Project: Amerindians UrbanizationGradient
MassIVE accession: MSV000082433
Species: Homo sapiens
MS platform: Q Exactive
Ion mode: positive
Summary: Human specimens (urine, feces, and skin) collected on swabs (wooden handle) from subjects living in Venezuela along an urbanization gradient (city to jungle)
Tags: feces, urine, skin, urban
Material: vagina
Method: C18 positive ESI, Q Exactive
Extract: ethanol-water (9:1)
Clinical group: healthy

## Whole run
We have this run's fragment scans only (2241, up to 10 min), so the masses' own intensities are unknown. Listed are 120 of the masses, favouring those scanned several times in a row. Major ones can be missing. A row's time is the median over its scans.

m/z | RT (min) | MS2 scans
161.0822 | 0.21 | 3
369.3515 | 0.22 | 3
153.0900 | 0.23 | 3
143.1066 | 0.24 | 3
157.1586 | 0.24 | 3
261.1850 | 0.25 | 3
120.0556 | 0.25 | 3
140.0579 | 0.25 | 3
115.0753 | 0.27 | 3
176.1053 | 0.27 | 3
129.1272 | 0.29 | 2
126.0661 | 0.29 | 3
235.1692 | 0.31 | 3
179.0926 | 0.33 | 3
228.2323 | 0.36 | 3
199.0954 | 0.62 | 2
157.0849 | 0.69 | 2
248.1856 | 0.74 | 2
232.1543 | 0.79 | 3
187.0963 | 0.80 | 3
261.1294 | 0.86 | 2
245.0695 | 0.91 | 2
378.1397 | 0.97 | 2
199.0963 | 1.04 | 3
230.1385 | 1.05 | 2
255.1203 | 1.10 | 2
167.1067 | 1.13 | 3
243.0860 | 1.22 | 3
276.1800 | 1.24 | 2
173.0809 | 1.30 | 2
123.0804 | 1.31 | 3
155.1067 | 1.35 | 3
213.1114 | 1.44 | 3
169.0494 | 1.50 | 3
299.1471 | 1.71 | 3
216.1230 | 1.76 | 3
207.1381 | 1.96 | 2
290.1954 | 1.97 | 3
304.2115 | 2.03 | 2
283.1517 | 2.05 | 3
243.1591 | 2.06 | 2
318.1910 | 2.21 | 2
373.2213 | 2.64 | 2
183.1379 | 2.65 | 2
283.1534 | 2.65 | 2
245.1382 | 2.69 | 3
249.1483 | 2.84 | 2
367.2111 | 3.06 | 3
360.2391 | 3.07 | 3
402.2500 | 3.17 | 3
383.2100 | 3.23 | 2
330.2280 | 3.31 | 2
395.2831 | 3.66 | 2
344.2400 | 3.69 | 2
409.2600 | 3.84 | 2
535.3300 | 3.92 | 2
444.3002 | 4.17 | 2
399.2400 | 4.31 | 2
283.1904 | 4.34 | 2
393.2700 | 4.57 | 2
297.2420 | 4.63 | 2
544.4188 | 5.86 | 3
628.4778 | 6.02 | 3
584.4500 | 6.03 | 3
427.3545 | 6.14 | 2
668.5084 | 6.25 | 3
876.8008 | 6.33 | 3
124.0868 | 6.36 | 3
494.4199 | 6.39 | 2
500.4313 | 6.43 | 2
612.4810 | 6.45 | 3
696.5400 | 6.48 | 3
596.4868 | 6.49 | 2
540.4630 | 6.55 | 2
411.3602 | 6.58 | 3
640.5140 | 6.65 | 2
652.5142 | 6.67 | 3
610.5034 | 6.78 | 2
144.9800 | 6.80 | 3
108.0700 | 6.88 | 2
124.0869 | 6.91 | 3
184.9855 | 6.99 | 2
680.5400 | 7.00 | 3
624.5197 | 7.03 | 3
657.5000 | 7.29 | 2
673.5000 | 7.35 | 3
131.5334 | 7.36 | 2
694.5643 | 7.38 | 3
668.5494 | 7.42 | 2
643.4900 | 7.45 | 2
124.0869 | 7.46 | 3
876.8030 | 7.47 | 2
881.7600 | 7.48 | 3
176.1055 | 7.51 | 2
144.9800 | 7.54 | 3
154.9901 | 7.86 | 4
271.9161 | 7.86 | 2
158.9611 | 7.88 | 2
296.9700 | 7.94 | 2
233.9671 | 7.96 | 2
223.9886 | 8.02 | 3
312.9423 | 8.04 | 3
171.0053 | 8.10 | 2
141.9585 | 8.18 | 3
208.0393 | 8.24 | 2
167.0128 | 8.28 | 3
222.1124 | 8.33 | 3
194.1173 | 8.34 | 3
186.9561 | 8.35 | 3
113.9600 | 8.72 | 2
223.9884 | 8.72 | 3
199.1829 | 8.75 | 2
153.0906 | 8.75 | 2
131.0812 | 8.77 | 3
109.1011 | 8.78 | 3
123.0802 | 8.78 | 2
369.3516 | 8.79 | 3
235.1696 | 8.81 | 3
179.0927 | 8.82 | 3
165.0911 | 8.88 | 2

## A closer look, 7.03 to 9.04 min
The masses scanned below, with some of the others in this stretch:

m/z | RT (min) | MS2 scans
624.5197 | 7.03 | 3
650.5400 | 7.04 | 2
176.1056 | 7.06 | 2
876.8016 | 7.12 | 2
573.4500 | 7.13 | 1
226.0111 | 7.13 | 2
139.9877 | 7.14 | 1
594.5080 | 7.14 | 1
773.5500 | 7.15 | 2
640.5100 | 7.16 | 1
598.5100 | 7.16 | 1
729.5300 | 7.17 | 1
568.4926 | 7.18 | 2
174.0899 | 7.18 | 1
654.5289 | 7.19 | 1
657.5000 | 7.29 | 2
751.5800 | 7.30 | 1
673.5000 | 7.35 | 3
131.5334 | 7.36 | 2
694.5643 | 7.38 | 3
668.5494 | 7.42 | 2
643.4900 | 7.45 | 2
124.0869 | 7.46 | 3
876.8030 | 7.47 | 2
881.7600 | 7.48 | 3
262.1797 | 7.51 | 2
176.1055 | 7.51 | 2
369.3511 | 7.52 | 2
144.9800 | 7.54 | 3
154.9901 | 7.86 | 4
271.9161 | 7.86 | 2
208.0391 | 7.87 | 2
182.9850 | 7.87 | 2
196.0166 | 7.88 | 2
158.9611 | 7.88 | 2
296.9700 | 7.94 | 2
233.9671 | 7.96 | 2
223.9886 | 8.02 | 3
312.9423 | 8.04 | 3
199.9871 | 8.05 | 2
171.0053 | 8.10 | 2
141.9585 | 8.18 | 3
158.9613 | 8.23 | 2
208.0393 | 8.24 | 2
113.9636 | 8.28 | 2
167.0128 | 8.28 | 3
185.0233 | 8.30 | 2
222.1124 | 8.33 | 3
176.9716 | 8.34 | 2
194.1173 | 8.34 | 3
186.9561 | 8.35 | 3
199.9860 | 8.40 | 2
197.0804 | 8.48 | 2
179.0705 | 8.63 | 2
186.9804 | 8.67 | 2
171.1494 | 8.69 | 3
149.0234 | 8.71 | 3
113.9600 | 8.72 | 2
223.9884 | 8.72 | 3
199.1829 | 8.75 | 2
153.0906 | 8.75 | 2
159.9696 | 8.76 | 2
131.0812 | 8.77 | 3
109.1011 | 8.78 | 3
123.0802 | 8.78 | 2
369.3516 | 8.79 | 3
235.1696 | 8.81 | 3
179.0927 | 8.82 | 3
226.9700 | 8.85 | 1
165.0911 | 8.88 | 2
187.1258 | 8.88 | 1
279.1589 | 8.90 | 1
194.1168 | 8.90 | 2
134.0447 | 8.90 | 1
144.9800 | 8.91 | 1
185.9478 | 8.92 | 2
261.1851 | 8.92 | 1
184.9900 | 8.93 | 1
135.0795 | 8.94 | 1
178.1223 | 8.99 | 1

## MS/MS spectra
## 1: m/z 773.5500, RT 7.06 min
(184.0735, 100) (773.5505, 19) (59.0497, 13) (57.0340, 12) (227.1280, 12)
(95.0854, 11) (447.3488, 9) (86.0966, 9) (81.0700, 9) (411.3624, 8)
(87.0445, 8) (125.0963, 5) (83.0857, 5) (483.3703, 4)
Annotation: Fragments with one fitting formula: 95.0854 C7H11+, 87.0445 C4H7O2+, 86.0966 C5H12N+, 81.0700 C6H9+, 59.0497 C3H7O+, 57.0340 C3H5O+.

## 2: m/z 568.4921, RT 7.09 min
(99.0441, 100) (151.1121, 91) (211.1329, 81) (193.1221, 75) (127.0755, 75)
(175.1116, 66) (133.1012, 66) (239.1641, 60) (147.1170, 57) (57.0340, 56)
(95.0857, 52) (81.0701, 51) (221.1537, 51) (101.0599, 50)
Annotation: Formula candidates: C34H66NO5+ 0.81. Top candidate: [M+NH4]+ of C34H62O5. If C34H66NO5+: assigned product ions: 239.1641 C14H23O3+, 221.1537 C14H21O2+, 211.1329 C12H19O3+, 193.1221 C12H17O2+, 175.1116 C12H15O+, 151.1121 C10H15O+, 147.1170 C11H15+, 127.0755 C7H11O2+, 101.0599 C5H9O2+, 99.0441 C5H7O2+, 95.0857 C7H11+, 81.0701 C6H9+, 57.0340 C3H5O+.

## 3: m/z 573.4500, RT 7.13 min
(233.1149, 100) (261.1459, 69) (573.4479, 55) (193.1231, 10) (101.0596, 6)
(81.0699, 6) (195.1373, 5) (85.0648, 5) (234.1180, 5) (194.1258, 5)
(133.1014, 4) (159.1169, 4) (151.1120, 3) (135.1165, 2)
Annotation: Ion formula probably C34H62NaO5+. This ion alone may not settle the call.
Fragment ions: m/z 573.4479 C34H62NaO5+ (precursor); m/z 261.1459 C14H22NaO3+; m/z 233.1149 C12H18NaO3+; m/z 195.1373 C12H19O2+; m/z 193.1231 C12H17O2+; m/z 159.1169 C12H15+; m/z 101.0596 C5H9O2+; m/z 85.0648 C5H9O+; m/z 81.0699 C6H9+

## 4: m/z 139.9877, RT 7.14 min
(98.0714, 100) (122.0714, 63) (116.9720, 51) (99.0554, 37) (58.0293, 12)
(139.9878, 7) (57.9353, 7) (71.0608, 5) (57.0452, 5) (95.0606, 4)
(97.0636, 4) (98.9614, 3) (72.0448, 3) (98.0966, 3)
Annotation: Reads as inorganic or metal-containing ion. A better scan would help confirm this.

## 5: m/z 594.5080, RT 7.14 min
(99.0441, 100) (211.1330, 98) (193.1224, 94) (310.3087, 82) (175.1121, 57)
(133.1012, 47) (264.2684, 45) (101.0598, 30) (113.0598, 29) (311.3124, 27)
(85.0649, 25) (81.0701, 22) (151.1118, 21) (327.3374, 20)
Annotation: Ion formula probably C36H68NO5+. A better scan would help confirm this.
Fragment ions: m/z 264.2684 C18H34N+; m/z 211.1330 C12H19O3+; m/z 193.1224 C12H17O2+; m/z 175.1121 C12H15O+; m/z 151.1118 C10H15O+; m/z 113.0598 C6H9O2+; m/z 101.0598 C5H9O2+; m/z 99.0441 C5H7O2+; m/z 85.0649 C5H9O+; m/z 81.0701 C6H9+

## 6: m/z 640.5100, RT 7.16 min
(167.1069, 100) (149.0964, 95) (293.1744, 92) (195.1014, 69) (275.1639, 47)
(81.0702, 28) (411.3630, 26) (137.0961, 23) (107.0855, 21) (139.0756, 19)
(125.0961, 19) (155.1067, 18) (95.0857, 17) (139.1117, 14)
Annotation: Fragments with one fitting formula: 155.1067 C9H15O2+, 137.0961 C9H13O+, 107.0855 C8H11+, 95.0857 C7H11+, 81.0702 C6H9+.

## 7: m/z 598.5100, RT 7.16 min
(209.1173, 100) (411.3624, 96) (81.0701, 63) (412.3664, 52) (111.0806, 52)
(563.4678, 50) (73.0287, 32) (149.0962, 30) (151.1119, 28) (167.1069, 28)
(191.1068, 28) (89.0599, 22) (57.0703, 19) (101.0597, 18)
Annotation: Fragments with one fitting formula: 151.1119 C10H15O+, 111.0806 C7H11O+, 101.0597 C5H9O2+, 89.0599 C4H9O2+, 81.0701 C6H9+, 73.0287 C3H5O2+, 57.0703 C4H9+. Commonly read as 89.0599 (polyethylene glycol unit), though other structures fit.

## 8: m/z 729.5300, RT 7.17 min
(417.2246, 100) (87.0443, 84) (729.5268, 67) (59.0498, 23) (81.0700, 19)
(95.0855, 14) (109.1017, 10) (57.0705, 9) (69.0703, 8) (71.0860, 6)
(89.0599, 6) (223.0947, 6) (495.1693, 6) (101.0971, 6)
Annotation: Fragments with one fitting formula: 109.1017 C8H13+, 95.0855 C7H11+, 89.0599 C4H9O2+, 87.0443 C4H7O2+, 81.0700 C6H9+, 71.0860 C5H11+, 69.0703 C5H9+, 59.0498 C3H7O+, 57.0705 C4H9+.

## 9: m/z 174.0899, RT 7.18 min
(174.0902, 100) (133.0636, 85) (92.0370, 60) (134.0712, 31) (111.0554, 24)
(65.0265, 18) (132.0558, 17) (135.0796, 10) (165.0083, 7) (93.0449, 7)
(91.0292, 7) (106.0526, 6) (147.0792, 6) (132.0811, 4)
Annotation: Fragments with one fitting formula: 134.0712 C7H8N3+, 132.0811 C9H10N+, 132.0558 C7H6N3+.

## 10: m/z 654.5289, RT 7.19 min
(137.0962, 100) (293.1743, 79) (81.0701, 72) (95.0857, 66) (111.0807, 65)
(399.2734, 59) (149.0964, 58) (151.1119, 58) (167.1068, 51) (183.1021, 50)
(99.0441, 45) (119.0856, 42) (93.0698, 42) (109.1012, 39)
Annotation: Likely formula C38H68O7 ([M+NH4]+, ion C38H72NO7+).
Fragment ions: m/z 399.2734 C22H39O6+; m/z 293.1743 C17H25O4+; m/z 183.1021 C10H15O3+; m/z 167.1068 C10H15O2+; m/z 151.1119 C10H15O+; m/z 137.0962 C9H13O+; m/z 119.0856 C9H11+; m/z 111.0807 C7H11O+; m/z 109.1012 C8H13+; m/z 99.0441 C5H7O2+; m/z 95.0857 C7H11+; m/z 93.0698 C7H9+; m/z 81.0701 C6H9+

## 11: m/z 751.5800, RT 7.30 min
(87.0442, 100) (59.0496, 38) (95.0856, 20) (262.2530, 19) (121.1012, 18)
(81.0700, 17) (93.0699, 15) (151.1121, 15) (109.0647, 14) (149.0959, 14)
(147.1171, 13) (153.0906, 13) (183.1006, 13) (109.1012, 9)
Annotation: Fragments with one fitting formula: 151.1121 C10H15O+, 147.1171 C11H15+, 109.1012 C8H13+, 95.0856 C7H11+, 93.0699 C7H9+, 87.0442 C4H7O2+, 81.0700 C6H9+, 59.0496 C3H7O+.

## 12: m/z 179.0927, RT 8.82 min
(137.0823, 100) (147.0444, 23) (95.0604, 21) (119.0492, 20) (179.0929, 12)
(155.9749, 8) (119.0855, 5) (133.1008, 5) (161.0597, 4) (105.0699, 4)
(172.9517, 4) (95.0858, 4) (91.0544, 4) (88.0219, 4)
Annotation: Likely formula C8H10N4O ([M+H]+, ion C8H11N4O+). A better scan would help confirm this.
Fragment ions: m/z 179.0929 C8H11N4O+ (precursor); m/z 137.0823 C6H9N4+ (loss of C2H2O); m/z 95.0604 C5H7N2+ (loss of C3H4N2O)

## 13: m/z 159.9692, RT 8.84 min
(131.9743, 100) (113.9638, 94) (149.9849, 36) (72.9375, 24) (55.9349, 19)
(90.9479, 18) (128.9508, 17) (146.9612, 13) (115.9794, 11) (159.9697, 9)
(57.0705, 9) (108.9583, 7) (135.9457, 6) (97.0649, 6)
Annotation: Reads as inorganic or metal-containing ion.

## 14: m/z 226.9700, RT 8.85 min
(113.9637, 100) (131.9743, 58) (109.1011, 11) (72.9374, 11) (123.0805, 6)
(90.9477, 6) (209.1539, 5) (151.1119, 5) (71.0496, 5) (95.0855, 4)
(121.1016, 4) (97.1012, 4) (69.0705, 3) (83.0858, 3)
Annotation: Likely iron adduct ion: FeC7H9NO2S+.

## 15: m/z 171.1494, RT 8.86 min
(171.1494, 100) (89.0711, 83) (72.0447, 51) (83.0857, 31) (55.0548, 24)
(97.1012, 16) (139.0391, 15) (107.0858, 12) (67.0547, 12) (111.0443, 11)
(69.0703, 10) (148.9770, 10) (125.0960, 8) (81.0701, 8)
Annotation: Likely formula C9H18N2O ([M+H]+, ion C9H19N2O+). A better scan would help confirm this.
Fragment ions: m/z 171.1494 C9H19N2O+ (precursor); m/z 107.0858 C8H11+; m/z 97.1012 C7H13+ (loss of C2H6N2O); m/z 89.0711 C3H9N2O+ (loss of C6H10); m/z 83.0857 C6H11+ (loss of C3H8N2O); m/z 81.0701 C6H9+ (loss of C3H10N2O); m/z 72.0447 C3H6NO+ (loss of C6H13N); m/z 69.0703 C5H9+; m/z 67.0547 C5H7+; m/z 55.0548 C4H7+
Candidates for C9H18N2O [M+H]+, with the chance of each: 3-Cyclohexyl-1,1-dimethylurea, CN(C)C(=O)NC1CCCCC1 47%; N,N,4,4,6-pentamethyl-5,6-dihydro-1,3-oxazin-2-amine, CC1CC(C)(C)N=C(N(C)C)O1 8%; not listed 45%

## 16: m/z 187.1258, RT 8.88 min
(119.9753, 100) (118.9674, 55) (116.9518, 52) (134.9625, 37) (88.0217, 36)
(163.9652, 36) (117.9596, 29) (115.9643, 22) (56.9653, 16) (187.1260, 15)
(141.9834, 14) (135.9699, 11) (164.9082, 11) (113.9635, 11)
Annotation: Ion formula probably C9H19N2S+. The call may need more than this one scan. Much of the strong signal is not assigned to this ion.

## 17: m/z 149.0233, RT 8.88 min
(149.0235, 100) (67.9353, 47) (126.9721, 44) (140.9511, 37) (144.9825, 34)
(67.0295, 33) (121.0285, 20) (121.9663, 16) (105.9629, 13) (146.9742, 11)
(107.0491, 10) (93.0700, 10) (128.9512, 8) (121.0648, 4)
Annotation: Ion formula probably C8H5O3+. A better scan would help confirm this. Much of the strong signal is not assigned to this ion.

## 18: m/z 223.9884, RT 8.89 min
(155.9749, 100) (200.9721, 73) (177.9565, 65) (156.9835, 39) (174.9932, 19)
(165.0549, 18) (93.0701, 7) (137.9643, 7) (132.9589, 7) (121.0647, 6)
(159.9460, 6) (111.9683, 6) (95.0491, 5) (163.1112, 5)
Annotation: Reads as inorganic or metal-containing ion.

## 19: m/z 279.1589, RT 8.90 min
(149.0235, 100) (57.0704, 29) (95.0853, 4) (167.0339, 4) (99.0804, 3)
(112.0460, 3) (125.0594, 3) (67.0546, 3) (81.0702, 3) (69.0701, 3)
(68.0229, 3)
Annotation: Likely formula C16H22O4 ([M+H]+, ion C16H23O4+). Class: Benzene and substituted derivatives.
Fragment ions: m/z 149.0235 C8H5O3+; m/z 57.0704 C4H9+

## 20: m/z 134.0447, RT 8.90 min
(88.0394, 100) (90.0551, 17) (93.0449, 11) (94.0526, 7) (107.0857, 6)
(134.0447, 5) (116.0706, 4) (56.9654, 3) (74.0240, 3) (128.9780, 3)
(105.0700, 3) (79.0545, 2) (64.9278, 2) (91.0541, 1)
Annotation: Tentatively Aspartic acid, NC(CC(=O)O)C(=O)O (C4H7NO4, [M+H]+). Class: Carboxylic acids and derivatives.
Fragment ions: m/z 134.0447 C4H8NO4+ (precursor); m/z 90.0551 C3H8NO2+ (loss of CO2); m/z 88.0394 C3H6NO2+ (loss of CH2O2)
Candidates for C4H7NO4 [M+H]+, with the chance of each: Aspartic acid, NC(CC(=O)O)C(=O)O 69%; 2-(carboxyamino)propanoic acid, CC(NC(=O)O)C(=O)O 4%; not listed 27%

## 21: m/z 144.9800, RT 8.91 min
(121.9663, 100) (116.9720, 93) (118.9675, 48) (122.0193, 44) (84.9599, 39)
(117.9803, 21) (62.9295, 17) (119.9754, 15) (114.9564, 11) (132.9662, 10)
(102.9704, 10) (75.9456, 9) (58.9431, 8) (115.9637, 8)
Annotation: Reads as inorganic or metal-containing ion.

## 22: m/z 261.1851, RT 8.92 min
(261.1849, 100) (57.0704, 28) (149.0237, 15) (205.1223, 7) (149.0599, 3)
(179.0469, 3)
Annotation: Ion formula probably C17H25O2+.
Fragment ions: m/z 261.1849 C17H25O2+ (precursor); m/z 205.1223 C13H17O2+ (loss of C4H8); m/z 149.0599 C9H9O2+; m/z 57.0704 C4H9+
Candidates for C17H24O2 [M+H]+, with the chance of each: 3-(3,5-ditert-butyl-2-hydroxyphenyl)prop-2-enal, CC(C)(C)c1cc(C=CC=O)c(O)c(C(C)(C)C)c1 8%; 3-(2,5-ditert-butyl-4-hydroxyphenyl)prop-2-enal, CC(C)(C)c1cc(C=CC=O)c(C(C)(C)C)cc1O 5%; not listed 87%

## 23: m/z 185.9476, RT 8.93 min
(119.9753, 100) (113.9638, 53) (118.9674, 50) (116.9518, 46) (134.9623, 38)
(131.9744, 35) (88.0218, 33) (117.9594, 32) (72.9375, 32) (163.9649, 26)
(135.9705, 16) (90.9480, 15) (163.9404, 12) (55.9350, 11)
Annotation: Reads as inorganic or metal-containing ion.

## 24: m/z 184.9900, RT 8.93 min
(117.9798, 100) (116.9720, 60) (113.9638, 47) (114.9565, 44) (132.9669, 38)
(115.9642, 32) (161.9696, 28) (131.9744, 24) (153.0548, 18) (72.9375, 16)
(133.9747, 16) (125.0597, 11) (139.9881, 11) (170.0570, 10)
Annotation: Reads as inorganic or metal-containing ion.

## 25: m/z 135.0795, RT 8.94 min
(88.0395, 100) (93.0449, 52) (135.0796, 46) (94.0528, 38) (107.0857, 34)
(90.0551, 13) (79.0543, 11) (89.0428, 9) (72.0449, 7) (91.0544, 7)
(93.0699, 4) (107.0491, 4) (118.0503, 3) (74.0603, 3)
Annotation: Precursor loses CO to 107.0857. Fragments with one fitting formula: 107.0857 C8H11+, 93.0449 C5H5N2+, 91.0544 C7H7+, 79.0543 C6H7+.

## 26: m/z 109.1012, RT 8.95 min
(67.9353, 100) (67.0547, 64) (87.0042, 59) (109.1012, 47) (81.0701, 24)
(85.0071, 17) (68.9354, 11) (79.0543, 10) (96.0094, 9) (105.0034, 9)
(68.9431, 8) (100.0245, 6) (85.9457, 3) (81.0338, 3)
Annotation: Ion formula C8H13+; adduct and structure open. Much of the strong signal is not assigned to this ion.

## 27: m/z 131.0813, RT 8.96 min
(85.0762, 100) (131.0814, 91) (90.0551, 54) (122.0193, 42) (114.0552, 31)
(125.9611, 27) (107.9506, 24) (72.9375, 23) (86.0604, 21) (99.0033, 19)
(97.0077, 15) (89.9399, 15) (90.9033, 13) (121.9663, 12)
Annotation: Ion formula C5H11N2O2+; adduct and structure open.

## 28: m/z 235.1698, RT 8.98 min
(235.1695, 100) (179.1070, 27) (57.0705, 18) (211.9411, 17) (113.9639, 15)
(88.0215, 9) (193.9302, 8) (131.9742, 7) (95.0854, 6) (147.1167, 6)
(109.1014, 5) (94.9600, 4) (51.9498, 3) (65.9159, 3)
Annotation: Likely formula C15H22O2 ([M+H]+, ion C15H23O2+).

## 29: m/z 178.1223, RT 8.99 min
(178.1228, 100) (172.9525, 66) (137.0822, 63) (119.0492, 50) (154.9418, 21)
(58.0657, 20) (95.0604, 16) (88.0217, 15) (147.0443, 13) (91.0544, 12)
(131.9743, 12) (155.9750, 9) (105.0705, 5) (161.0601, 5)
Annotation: Ion formula probably C11H16NO+. This ion alone may not settle the call.

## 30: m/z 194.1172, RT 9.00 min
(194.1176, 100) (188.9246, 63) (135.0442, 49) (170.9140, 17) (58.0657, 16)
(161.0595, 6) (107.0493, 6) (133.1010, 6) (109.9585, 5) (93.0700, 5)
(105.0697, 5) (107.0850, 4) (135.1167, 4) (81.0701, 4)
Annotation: Ion formula C11H16NO2+; adduct and structure open.

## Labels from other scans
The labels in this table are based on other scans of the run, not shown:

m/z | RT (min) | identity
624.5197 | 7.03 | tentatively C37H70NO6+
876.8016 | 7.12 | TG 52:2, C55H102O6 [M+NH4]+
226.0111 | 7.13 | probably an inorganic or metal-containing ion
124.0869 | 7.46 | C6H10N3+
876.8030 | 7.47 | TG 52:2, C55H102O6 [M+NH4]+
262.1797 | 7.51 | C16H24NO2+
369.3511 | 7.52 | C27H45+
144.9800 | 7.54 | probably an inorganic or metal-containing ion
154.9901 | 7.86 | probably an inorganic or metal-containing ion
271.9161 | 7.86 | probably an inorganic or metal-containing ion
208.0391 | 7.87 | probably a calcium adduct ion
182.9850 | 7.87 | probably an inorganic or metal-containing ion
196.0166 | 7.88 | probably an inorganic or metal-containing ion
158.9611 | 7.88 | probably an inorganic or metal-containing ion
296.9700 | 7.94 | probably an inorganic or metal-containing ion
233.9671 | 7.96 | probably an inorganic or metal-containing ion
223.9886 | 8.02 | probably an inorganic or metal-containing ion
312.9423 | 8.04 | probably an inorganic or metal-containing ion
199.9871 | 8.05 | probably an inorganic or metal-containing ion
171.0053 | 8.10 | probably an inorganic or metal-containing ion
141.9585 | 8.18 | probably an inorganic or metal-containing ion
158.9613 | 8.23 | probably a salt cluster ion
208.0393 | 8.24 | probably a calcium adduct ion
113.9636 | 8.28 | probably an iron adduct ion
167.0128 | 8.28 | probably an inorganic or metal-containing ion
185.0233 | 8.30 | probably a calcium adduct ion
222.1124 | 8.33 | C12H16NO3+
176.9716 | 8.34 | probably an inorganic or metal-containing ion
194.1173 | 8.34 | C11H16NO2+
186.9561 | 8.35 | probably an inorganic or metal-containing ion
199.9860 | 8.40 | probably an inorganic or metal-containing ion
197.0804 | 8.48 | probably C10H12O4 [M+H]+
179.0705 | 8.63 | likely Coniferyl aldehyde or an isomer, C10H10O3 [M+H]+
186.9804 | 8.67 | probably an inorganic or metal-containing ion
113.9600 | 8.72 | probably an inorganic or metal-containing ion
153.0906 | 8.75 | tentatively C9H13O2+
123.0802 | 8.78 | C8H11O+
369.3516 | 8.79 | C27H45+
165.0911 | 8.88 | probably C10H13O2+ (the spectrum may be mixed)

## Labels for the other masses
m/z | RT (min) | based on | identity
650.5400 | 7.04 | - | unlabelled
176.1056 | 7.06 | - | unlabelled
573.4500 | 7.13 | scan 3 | tentatively C34H62NaO5+
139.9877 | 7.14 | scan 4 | probably an inorganic or metal-containing ion
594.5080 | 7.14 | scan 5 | tentatively C36H68NO5+
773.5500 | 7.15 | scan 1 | unlabelled
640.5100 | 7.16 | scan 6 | unlabelled
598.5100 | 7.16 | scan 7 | unlabelled
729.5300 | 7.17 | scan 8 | unlabelled
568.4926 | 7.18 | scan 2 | unlabelled
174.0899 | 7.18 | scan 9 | unlabelled
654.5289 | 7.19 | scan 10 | probably C38H68O7 [M+NH4]+
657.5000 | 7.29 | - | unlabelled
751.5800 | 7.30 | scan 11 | unlabelled
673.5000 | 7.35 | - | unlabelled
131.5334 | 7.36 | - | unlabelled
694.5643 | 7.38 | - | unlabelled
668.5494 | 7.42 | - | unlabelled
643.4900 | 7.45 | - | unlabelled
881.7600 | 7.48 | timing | probably [M+Na]+ of the molecule that gives 876.8030 (TG 52:2)
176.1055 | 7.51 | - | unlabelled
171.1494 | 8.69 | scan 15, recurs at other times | probably C9H18N2O [M+H]+ (perhaps background, or a peak's tail)
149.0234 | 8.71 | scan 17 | tentatively C8H5O3+ (the spectrum may be mixed)
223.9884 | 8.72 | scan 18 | probably an inorganic or metal-containing ion
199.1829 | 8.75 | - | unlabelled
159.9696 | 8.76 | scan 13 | probably an inorganic or metal-containing ion
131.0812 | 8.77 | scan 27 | probably C5H11N2O2+
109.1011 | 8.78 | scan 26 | probably C8H13+ (the spectrum may be mixed)
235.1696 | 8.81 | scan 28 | probably C15H22O2 [M+H]+
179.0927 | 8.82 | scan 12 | probably C8H10N4O [M+H]+
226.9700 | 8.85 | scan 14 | probably an iron adduct ion
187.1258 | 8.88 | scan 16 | tentatively C9H19N2S+ (the spectrum may be mixed)
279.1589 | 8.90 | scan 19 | probably C16H22O4 [M+H]+
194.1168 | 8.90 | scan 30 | probably C11H16NO2+
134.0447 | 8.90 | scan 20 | tentatively Aspartic acid, C4H7NO4 [M+H]+
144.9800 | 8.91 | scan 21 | probably an inorganic or metal-containing ion
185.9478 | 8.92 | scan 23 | probably an inorganic or metal-containing ion
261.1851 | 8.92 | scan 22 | tentatively C17H25O2+
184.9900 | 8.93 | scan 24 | probably an inorganic or metal-containing ion
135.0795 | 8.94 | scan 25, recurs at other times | unlabelled (perhaps background, or a peak's tail)
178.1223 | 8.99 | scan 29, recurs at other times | tentatively C11H16NO+ (perhaps background, or a peak's tail)

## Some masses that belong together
- At 7.47 min, 2 masses probably come from one molecule, TG 52:2 (C55H102O6): 876.8030 [M+NH4]+ and 881.7600 [M+Na]+.